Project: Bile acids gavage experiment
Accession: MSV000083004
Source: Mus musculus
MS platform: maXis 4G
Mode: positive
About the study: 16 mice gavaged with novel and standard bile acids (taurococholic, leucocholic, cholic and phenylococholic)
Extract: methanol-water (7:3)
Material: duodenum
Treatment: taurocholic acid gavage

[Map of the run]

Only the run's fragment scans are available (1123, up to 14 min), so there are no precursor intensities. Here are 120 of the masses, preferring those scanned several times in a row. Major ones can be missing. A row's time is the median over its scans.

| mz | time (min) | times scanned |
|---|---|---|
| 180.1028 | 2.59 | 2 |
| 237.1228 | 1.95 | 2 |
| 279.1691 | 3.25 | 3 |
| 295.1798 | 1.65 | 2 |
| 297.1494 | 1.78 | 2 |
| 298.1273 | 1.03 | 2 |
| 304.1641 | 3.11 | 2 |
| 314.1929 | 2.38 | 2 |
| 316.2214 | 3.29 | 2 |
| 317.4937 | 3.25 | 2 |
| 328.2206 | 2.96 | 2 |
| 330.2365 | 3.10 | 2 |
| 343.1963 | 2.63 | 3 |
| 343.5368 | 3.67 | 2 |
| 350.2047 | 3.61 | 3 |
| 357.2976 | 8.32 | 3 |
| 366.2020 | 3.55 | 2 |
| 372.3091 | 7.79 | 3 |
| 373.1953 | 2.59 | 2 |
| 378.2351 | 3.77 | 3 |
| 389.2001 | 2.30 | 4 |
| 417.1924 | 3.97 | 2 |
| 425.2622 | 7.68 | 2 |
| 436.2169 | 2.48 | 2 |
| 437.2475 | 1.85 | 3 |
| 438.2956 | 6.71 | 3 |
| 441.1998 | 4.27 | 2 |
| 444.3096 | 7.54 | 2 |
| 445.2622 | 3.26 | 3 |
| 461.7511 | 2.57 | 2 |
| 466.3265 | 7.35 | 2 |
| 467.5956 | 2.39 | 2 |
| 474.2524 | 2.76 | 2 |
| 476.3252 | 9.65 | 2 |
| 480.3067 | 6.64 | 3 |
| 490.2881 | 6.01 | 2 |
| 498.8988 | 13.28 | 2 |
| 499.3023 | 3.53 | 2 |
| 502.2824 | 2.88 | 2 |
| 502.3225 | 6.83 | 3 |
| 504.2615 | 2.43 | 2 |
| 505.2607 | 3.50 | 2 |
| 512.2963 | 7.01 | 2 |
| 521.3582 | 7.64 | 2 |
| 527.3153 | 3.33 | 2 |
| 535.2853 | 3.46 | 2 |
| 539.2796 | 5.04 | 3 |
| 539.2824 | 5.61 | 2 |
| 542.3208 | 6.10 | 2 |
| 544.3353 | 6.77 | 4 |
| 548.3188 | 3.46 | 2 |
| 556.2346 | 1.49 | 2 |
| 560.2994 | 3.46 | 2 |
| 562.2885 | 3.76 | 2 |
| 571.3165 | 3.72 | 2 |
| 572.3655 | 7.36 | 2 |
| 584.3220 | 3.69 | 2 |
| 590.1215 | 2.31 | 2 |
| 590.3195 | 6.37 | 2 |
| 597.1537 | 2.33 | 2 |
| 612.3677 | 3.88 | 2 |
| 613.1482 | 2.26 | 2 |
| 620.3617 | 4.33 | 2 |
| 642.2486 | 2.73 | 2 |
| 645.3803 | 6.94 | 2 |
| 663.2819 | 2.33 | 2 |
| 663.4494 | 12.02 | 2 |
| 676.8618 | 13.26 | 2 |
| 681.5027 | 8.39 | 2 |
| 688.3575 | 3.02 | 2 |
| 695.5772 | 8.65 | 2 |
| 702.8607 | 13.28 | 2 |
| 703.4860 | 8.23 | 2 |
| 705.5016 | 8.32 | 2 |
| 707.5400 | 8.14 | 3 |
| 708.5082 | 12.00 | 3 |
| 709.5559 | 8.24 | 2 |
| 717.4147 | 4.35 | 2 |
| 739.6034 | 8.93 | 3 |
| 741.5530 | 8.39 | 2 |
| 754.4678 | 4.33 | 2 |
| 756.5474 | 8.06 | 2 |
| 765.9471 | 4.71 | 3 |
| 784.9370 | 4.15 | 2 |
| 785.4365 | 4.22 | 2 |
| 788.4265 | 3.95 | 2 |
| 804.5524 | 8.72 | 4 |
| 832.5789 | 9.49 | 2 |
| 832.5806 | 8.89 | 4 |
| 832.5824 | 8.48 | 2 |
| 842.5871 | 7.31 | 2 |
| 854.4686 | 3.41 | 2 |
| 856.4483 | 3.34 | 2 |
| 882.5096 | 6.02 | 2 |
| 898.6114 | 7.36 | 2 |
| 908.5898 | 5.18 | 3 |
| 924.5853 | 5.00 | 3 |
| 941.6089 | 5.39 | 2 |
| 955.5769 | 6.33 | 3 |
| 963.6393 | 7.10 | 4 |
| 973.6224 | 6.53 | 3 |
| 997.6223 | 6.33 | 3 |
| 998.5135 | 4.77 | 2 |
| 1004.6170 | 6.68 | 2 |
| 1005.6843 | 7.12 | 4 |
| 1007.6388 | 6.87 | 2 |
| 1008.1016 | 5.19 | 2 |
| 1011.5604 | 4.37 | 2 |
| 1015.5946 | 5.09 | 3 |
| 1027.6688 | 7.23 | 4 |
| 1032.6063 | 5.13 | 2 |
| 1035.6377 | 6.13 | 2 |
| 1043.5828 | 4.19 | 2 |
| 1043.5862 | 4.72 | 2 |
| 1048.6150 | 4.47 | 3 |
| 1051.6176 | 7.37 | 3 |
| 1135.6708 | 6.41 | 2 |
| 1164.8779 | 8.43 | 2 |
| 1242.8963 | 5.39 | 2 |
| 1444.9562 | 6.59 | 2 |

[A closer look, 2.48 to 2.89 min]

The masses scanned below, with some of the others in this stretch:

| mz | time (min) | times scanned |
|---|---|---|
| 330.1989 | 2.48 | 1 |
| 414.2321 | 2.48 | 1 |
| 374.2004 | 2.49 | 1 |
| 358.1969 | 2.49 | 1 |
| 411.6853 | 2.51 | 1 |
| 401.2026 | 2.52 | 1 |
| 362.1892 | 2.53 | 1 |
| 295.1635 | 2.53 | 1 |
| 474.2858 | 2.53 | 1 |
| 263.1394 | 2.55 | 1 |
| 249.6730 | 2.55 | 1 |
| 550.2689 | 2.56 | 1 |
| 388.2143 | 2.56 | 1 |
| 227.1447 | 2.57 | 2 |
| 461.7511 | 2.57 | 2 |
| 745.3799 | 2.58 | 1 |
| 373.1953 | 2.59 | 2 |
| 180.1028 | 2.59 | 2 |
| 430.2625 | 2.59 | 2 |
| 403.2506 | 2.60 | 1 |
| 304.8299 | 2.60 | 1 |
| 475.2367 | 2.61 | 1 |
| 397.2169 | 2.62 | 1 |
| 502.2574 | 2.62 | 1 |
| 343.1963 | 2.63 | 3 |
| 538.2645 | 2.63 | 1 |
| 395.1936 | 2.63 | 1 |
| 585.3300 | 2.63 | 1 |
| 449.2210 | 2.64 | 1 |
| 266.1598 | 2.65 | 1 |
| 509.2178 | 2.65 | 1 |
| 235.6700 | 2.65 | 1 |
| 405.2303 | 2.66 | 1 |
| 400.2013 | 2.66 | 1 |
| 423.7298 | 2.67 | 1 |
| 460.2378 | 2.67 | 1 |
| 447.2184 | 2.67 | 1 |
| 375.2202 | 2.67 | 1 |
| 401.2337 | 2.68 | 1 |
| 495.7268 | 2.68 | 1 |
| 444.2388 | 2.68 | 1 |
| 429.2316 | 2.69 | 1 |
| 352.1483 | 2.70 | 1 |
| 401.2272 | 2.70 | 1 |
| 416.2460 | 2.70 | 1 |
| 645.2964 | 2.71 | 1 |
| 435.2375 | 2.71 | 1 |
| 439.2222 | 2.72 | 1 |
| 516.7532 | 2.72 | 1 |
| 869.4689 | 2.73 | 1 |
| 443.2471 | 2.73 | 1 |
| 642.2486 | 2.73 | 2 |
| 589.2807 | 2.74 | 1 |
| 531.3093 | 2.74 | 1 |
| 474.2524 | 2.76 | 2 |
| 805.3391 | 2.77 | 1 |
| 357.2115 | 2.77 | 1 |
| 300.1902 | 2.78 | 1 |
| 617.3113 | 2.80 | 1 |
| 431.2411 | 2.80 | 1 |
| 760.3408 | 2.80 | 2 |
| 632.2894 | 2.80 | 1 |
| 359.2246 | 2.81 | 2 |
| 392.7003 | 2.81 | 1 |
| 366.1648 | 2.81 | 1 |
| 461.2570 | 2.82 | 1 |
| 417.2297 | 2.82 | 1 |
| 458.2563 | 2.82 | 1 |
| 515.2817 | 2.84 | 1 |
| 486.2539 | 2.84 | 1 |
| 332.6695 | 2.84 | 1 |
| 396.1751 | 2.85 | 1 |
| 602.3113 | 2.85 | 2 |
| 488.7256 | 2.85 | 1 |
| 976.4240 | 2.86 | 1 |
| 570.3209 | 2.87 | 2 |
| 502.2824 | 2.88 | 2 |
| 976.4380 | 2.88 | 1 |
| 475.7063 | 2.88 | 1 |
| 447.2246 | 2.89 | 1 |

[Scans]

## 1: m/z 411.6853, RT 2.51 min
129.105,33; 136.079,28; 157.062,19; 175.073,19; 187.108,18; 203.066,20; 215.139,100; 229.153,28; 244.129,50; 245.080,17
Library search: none. No confident formula.

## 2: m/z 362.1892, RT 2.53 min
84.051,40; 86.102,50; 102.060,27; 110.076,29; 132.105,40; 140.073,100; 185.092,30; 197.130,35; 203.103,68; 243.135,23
Ion formula C15H28N3O7+; adduct and structure open. This scan alone may not settle the call. Some main peaks are unassigned, so the spectrum may be mixed.

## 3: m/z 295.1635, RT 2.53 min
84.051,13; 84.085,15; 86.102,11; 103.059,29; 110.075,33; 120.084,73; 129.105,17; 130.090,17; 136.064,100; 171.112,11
Likely formula C15H22N2O4 ([M+H]+, ion C15H23N2O4+). Some main peaks are unassigned, so the spectrum may be mixed.

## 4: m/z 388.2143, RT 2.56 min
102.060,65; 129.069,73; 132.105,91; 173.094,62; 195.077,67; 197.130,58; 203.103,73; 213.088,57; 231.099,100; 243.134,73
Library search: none. No confident formula.

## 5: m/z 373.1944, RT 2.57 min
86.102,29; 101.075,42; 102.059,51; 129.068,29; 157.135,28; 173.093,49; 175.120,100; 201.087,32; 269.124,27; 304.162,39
Best ion formula, uncertain: C17H29N2O7+. This ion alone may not settle the call. Confidence 0.72.
Peak formulas, by exact mass: m/z 173.093 C7H13N2O3+; m/z 201.087 C8H13N2O4+ (loss of C9H16O3)

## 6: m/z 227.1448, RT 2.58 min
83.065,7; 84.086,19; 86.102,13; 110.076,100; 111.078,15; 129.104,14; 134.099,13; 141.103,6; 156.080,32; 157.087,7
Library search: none. No confident formula.

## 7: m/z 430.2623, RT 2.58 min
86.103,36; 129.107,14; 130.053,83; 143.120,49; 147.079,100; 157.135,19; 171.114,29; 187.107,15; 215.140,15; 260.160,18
Likely formula C19H35N5O6 ([M+H]+, ion C19H36N5O6+). Confidence 0.87.
Peak formulas, by exact mass: m/z 130.053 C8H6N2+•; m/z 147.079 C8H9N3+•; m/z 171.114 C8H15N2O2+; m/z 215.140 C10H19N2O3+; m/z 260.160 C11H22N3O4+ (loss of C8H14N2O2)

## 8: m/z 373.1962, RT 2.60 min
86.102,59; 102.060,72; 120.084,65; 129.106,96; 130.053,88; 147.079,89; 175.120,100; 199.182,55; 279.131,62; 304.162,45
Best ion formula, uncertain: C22H29O5+. This scan alone may not settle the call. Some main peaks are unassigned, so the spectrum may be mixed.

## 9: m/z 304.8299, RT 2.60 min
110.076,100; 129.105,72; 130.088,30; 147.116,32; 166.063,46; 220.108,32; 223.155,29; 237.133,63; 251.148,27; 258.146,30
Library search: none. No confident formula.

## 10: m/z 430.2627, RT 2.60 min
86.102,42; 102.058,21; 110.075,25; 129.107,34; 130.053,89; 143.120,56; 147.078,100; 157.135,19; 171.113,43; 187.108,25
Likely formula C19H35N5O6 ([M+H]+, ion C19H36N5O6+). This scan alone may not settle the call. Confidence 0.83.
Peak formulas, by exact mass: m/z 130.053 C8H6N2+•; m/z 147.078 C5H11N2O3+; m/z 171.113 C8H15N2O2+; m/z 187.108 C8H15N2O3+

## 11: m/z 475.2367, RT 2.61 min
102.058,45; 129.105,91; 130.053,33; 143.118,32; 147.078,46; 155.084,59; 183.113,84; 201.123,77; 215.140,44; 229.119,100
Best ion formula, uncertain: C20H35N4O9+. The call may need more than this one scan. Confidence 0.63.
Peak formulas, by exact mass: m/z 130.053 C8H6N2+•; m/z 143.118 C7H15N2O+; m/z 147.078 C8H9N3+•; m/z 183.113 C9H15N2O2+; m/z 201.123 C9H17N2O3+; m/z 215.140 C10H19N2O3+; m/z 229.119 C10H17N2O4+

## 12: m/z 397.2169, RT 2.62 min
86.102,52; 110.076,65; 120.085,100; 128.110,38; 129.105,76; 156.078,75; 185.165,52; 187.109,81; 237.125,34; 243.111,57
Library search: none. No confident formula.

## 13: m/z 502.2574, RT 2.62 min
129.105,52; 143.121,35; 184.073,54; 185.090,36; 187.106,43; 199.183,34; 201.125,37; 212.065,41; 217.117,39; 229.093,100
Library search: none. No confident formula.

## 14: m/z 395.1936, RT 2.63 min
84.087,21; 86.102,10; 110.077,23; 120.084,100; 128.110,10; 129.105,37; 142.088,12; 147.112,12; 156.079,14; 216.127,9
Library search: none. No confident formula. Fragments with one fitting formula: 147.112 C6H15N2O2+.

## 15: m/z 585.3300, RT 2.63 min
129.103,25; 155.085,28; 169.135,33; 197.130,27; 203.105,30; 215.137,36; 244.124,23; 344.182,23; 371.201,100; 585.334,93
Likely formula C25H44N8O8 ([M+H]+, ion C25H45N8O8+). Confidence 0.88. Likely class: Polypeptides. This scan alone may not settle the call.
Peak formulas, by exact mass: m/z 129.103 C6H13N2O+; m/z 155.085 C12H11+; m/z 169.135 C9H17N2O+; m/z 197.130 C10H17N2O2+; m/z 203.105 C9H11N6+; m/z 244.124 C5H18N5O6+; m/z 344.182 C15H26N3O6+; m/z 371.201 C10H27N8O7+; m/z 585.334 precursor
Ranked candidates for C25H44N8O8 [M+H]+: CC(C)C(NC(=O)C1CCCN1C(=O)C(CC(=O)O)NC(=O)C(NC(=O)C(N)CCCNC(=N)N)C(C)C)C(=O)O (in silico), p=0.14; something else, p=0.86

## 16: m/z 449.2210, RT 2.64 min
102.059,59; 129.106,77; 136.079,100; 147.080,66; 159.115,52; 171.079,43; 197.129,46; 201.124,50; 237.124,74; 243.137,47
Likely formula C18H32N4O9 ([M+H]+, ion C18H33N4O9+). This scan alone may not settle the call. Confidence 0.79.
Peak formulas, by exact mass: m/z 147.080 C10H11O+; m/z 171.079 C10H9N3+•; m/z 197.129 C10H17N2O2+; m/z 201.124 C9H17N2O3+; m/z 237.124 C12H17N2O3+; m/z 243.137 C16H19O2+
Ranked candidates for C18H32N4O9 [M+H]+: CC(C)CC(NC(=O)C(CCC(=O)O)NC(=O)C(NC(=O)C(N)CO)C(C)O)C(=O)O (in silico), p=0.08; CCC(C)C(NC(=O)C(CCC(=O)O)NC(=O)C(NC(=O)C(N)CO)C(C)O)C(=O)O (in silico), p=0.03; something else, p=0.89

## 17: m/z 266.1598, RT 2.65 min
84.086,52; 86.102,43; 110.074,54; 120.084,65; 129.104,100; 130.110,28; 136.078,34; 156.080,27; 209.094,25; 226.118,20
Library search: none. No confident formula.

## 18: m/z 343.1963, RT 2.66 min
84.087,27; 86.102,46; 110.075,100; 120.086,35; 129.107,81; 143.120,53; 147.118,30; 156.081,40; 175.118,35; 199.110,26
Best ion formula, uncertain: C15H27N4O5+. The call may need more than this one scan. Some main peaks are unassigned, so the spectrum may be mixed.

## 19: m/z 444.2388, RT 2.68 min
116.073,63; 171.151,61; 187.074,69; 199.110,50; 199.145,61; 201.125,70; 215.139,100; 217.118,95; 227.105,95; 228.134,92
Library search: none. No confident formula.

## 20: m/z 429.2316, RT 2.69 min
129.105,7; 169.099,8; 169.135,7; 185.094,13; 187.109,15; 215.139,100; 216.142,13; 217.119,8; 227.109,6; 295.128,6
Likely formula C19H32N4O7 ([M+H]+, ion C19H33N4O7+). Confidence 0.91.
Peak formulas, by exact mass: m/z 169.099 C8H13N2O2+; m/z 169.135 C9H17N2O+; m/z 185.094 C11H11N3+•; m/z 187.109 C8H15N2O3+; m/z 215.139 C10H19N2O3+; m/z 217.119 C9H17N2O4+; m/z 295.128 C14H19N2O5+ (loss of C5H14N2O2)
Ranked candidates for C19H32N4O7 [M+H]+: CC(C)C(N)C(=O)NC(CC(=O)O)C(=O)N1CCCC1C(=O)NC(C(=O)O)C(C)C (in silico), p=0.14; CC(C)C(NC(=O)C1CCCN1C(=O)C(NC(=O)C(N)CC(=O)O)C(C)C)C(=O)O (in silico), p=0.03; something else, p=0.83

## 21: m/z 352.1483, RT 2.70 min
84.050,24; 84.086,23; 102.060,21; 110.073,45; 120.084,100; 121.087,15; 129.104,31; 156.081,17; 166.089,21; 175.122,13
Best ion formula, uncertain: C16H22N3O6+. Some main peaks are unassigned, so the spectrum may be mixed.

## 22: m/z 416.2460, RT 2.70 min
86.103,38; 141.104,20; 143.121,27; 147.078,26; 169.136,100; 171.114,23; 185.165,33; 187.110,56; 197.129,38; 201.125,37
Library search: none. No confident formula.

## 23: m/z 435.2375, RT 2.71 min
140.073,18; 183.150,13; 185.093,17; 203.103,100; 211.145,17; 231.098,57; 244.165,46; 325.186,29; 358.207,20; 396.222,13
Probably not a sample metabolite as such: magnesium adduct ion, MgC15H38N3O8Na+. Confidence 0.59.

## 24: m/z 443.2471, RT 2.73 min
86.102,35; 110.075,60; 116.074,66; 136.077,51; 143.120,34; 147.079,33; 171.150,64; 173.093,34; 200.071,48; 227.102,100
Likely formula C20H34N4O7 ([M+H]+, ion C20H35N4O7+). This scan alone may not settle the call. Confidence 0.87.
Peak formulas, by exact mass: m/z 147.079 C8H9N3+•; m/z 171.150 C9H19N2O+; m/z 173.093 C7H13N2O3+; m/z 200.071 C12H10NO2+; m/z 227.102 C10H15N2O4+
Ranked candidates for C20H34N4O7 [M+H]+: CC(C)C(N)C(=O)NC(C(=O)NC(CCC(=O)O)C(=O)N1CCCC1C(=O)O)C(C)C (in silico), p=0.12; CCC(C)C(NC(=O)C(C)(C)N)C(=O)NC(CCC(=O)O)C(=O)N1CCCC1C(=O)O (in silico), p=0.03; something else, p=0.85

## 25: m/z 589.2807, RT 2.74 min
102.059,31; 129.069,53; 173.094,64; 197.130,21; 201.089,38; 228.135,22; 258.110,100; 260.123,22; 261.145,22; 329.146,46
Likely formula C24H40N6O11 ([M+H]+, ion C24H41N6O11+). This scan alone may not settle the call. Confidence 0.89.
Peak formulas, by exact mass: m/z 173.094 C10H11N3+•; m/z 197.130 C10H17N2O2+; m/z 201.089 C9H9N6+; m/z 228.135 C10H18N3O3+; m/z 258.110 C10H16N3O5+

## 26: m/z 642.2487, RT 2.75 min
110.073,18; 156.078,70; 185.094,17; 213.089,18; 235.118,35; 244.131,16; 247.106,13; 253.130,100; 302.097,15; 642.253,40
Best ion formula, uncertain: C29H36N7O10+. Confidence 0.54.
Peak formulas, by exact mass: m/z 185.094 C11H11N3+•; m/z 213.089 C10H9N6+; m/z 642.253 precursor
Ranked candidates for C29H35N7O10 [M+H]+: O=C(O)CC(NC(=O)C1CCC(=O)N1)C(=O)NC(Cc1ccc(O)cc1)C(=O)N1CCCC1C(=O)NC(Cc1cnc[nH]1)C(=O)O (in silico), p=0.10; something else, p=0.90

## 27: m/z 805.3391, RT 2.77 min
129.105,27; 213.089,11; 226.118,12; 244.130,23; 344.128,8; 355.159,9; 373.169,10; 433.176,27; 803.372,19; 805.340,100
Best ion formula, uncertain: C32H53N8O14S+. Confidence 0.58.
Peak formulas, by exact mass: m/z 226.118 C10H16N3O3+; m/z 805.340 precursor

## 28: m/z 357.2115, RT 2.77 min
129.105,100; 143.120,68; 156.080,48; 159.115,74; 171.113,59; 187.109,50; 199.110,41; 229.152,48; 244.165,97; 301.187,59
Best ion formula, uncertain: C16H29N4O5+. The call may need more than this one scan. Confidence 0.64.
Peak formulas, by exact mass: m/z 156.080 C11H10N+; m/z 171.113 C8H15N2O2+ (loss of C8H14N2O3); m/z 187.109 C8H15N2O3+ (loss of C8H14N2O2); m/z 244.165 C11H22N3O3+ (loss of C5H7NO2); m/z 301.187 C13H25N4O4+ (loss of C3H4O)

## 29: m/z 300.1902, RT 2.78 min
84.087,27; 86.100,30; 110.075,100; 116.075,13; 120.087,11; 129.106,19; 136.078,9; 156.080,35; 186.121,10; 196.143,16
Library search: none. No confident formula.

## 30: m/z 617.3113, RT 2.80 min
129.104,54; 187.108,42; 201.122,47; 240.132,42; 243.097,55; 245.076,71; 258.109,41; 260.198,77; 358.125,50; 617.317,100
Likely formula C26H44N6O11 ([M+H]+, ion C26H45N6O11+). This scan alone may not settle the call. Confidence 0.84.
Peak formulas, by exact mass: m/z 187.108 C8H15N2O3+; m/z 243.097 C10H15N2O5+; m/z 245.076 C9H13N2O6+; m/z 258.109 C10H16N3O5+; m/z 358.125 C14H20N3O8+; m/z 617.317 precursor

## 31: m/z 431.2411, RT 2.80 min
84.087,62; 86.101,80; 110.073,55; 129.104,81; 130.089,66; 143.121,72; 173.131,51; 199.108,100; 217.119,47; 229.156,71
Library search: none. No confident formula.

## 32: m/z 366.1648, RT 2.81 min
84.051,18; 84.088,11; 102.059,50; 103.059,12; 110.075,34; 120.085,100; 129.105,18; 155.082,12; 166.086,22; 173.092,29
Best ion formula, uncertain: C17H24N3O6+. Some main peaks are unassigned, so the spectrum may be mixed.

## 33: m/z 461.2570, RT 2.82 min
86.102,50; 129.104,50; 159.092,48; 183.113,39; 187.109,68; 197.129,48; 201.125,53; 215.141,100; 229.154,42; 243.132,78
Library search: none. No confident formula.

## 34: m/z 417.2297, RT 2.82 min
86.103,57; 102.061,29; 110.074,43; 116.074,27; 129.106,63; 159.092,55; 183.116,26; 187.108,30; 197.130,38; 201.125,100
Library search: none. No confident formula.

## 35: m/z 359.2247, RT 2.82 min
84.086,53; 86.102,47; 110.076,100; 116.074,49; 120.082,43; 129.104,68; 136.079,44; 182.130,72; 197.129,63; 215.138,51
Best ion formula, uncertain: C16H31N4O5+. This scan alone may not settle the call. Some main peaks are unassigned, so the spectrum may be mixed.

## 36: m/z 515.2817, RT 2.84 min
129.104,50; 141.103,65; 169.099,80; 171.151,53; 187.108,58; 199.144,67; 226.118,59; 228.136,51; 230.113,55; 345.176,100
Best ion formula, uncertain: C25H40N4NaO6+. The call may need more than this one scan. Confidence 0.56.
Peak formulas, by exact mass: m/z 141.103 C7H13N2O+; m/z 171.151 C9H19N2O+; m/z 187.108 C8H15N2O3+; m/z 199.144 C10H19N2O2+

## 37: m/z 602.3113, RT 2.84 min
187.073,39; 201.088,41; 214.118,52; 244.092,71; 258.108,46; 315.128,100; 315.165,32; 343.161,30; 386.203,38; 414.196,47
Likely formula C25H43N7O10 ([M+H]+, ion C25H44N7O10+). Confidence 0.89.
Peak formulas, by exact mass: m/z 214.118 C9H16N3O3+; m/z 244.092 C9H14N3O5+; m/z 258.108 C10H16N3O5+

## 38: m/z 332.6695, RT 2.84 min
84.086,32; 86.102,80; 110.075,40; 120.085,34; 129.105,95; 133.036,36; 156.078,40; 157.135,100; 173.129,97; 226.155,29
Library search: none. No confident formula.

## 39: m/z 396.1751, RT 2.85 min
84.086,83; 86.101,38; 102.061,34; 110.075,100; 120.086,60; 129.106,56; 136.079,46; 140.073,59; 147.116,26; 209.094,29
Best ion formula, uncertain: C18H26N3O7+. This scan alone may not settle the call. Some main peaks are unassigned, so the spectrum may be mixed.

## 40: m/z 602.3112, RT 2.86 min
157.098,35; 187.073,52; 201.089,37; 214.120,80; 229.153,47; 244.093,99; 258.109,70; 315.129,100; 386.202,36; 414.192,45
Likely formula C25H43N7O10 ([M+H]+, ion C25H44N7O10+). This scan alone may not settle the call. Confidence 0.86.
Peak formulas, by exact mass: m/z 157.098 C7H13N2O2+; m/z 201.089 C9H9N6+; m/z 214.120 C9H16N3O3+; m/z 244.093 C9H14N3O5+

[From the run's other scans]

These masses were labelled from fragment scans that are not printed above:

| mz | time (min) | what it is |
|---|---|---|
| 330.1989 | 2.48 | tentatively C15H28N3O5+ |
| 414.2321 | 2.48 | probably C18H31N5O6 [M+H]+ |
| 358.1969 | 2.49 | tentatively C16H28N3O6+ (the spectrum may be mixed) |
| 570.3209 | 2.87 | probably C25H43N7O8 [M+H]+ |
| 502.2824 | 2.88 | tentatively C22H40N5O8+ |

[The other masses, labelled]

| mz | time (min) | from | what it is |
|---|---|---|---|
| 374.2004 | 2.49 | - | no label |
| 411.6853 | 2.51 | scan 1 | no label |
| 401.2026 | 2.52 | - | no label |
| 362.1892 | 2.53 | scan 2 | probably C15H28N3O7+ (the spectrum may be mixed) |
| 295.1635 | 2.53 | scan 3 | probably C15H22N2O4 [M+H]+ (the spectrum may be mixed) |
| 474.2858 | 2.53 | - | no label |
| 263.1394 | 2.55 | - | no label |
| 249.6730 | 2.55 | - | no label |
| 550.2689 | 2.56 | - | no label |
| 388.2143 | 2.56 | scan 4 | no label |
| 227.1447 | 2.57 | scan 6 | no label |
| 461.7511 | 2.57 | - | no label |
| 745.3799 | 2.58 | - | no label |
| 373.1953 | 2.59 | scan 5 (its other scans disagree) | tentatively C17H29N2O7+ |
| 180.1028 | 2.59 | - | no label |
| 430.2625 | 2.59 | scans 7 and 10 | probably C19H35N5O6 [M+H]+ |
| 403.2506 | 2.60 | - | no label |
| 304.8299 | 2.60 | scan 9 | no label |
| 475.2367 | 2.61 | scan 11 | tentatively C20H35N4O9+ |
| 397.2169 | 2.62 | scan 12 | no label |
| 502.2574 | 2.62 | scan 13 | no label |
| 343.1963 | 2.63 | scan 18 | tentatively C15H27N4O5+ (the spectrum may be mixed) |
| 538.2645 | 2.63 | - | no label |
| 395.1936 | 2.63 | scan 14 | no label |
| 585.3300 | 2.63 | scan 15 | probably C25H44N8O8 [M+H]+ |
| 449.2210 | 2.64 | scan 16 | probably C18H32N4O9 [M+H]+ |
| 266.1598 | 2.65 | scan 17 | no label |
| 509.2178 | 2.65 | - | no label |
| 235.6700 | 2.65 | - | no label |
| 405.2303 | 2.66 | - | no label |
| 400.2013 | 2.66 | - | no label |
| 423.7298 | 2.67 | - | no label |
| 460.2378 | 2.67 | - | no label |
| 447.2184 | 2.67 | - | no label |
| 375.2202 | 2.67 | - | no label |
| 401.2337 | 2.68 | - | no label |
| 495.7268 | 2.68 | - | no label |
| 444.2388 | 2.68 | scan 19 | no label |
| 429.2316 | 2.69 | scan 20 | probably C19H32N4O7 [M+H]+ |
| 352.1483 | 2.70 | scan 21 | tentatively C16H22N3O6+ (the spectrum may be mixed) |
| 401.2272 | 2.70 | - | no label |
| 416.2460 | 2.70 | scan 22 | no label |
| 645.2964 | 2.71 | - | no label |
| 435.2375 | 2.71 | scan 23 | probably a magnesium adduct ion |
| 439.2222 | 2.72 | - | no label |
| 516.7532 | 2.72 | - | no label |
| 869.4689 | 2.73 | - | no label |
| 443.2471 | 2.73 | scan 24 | probably C20H34N4O7 [M+H]+ |
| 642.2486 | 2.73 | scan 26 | tentatively C29H36N7O10+ |
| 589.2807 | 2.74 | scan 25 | probably C24H40N6O11 [M+H]+ |
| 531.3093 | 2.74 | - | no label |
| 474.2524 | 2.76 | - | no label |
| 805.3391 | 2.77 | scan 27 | tentatively C32H53N8O14S+ |
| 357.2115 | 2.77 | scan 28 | tentatively C16H29N4O5+ |
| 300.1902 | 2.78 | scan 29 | no label |
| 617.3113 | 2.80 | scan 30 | probably C26H44N6O11 [M+H]+ |
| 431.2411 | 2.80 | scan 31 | no label |
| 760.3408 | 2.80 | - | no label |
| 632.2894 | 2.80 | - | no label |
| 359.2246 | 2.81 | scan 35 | tentatively C16H31N4O5+ (the spectrum may be mixed) |
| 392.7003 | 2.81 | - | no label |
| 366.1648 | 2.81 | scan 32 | tentatively C17H24N3O6+ (the spectrum may be mixed) |
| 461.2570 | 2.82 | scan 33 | no label |
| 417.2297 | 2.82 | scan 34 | no label |
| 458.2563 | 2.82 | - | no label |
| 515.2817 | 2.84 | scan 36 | tentatively C25H40N4NaO6+ |
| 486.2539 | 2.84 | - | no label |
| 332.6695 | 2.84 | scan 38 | no label |
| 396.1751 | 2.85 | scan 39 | tentatively C18H26N3O7+ (the spectrum may be mixed) |
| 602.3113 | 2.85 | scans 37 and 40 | probably C25H43N7O10 [M+H]+ |
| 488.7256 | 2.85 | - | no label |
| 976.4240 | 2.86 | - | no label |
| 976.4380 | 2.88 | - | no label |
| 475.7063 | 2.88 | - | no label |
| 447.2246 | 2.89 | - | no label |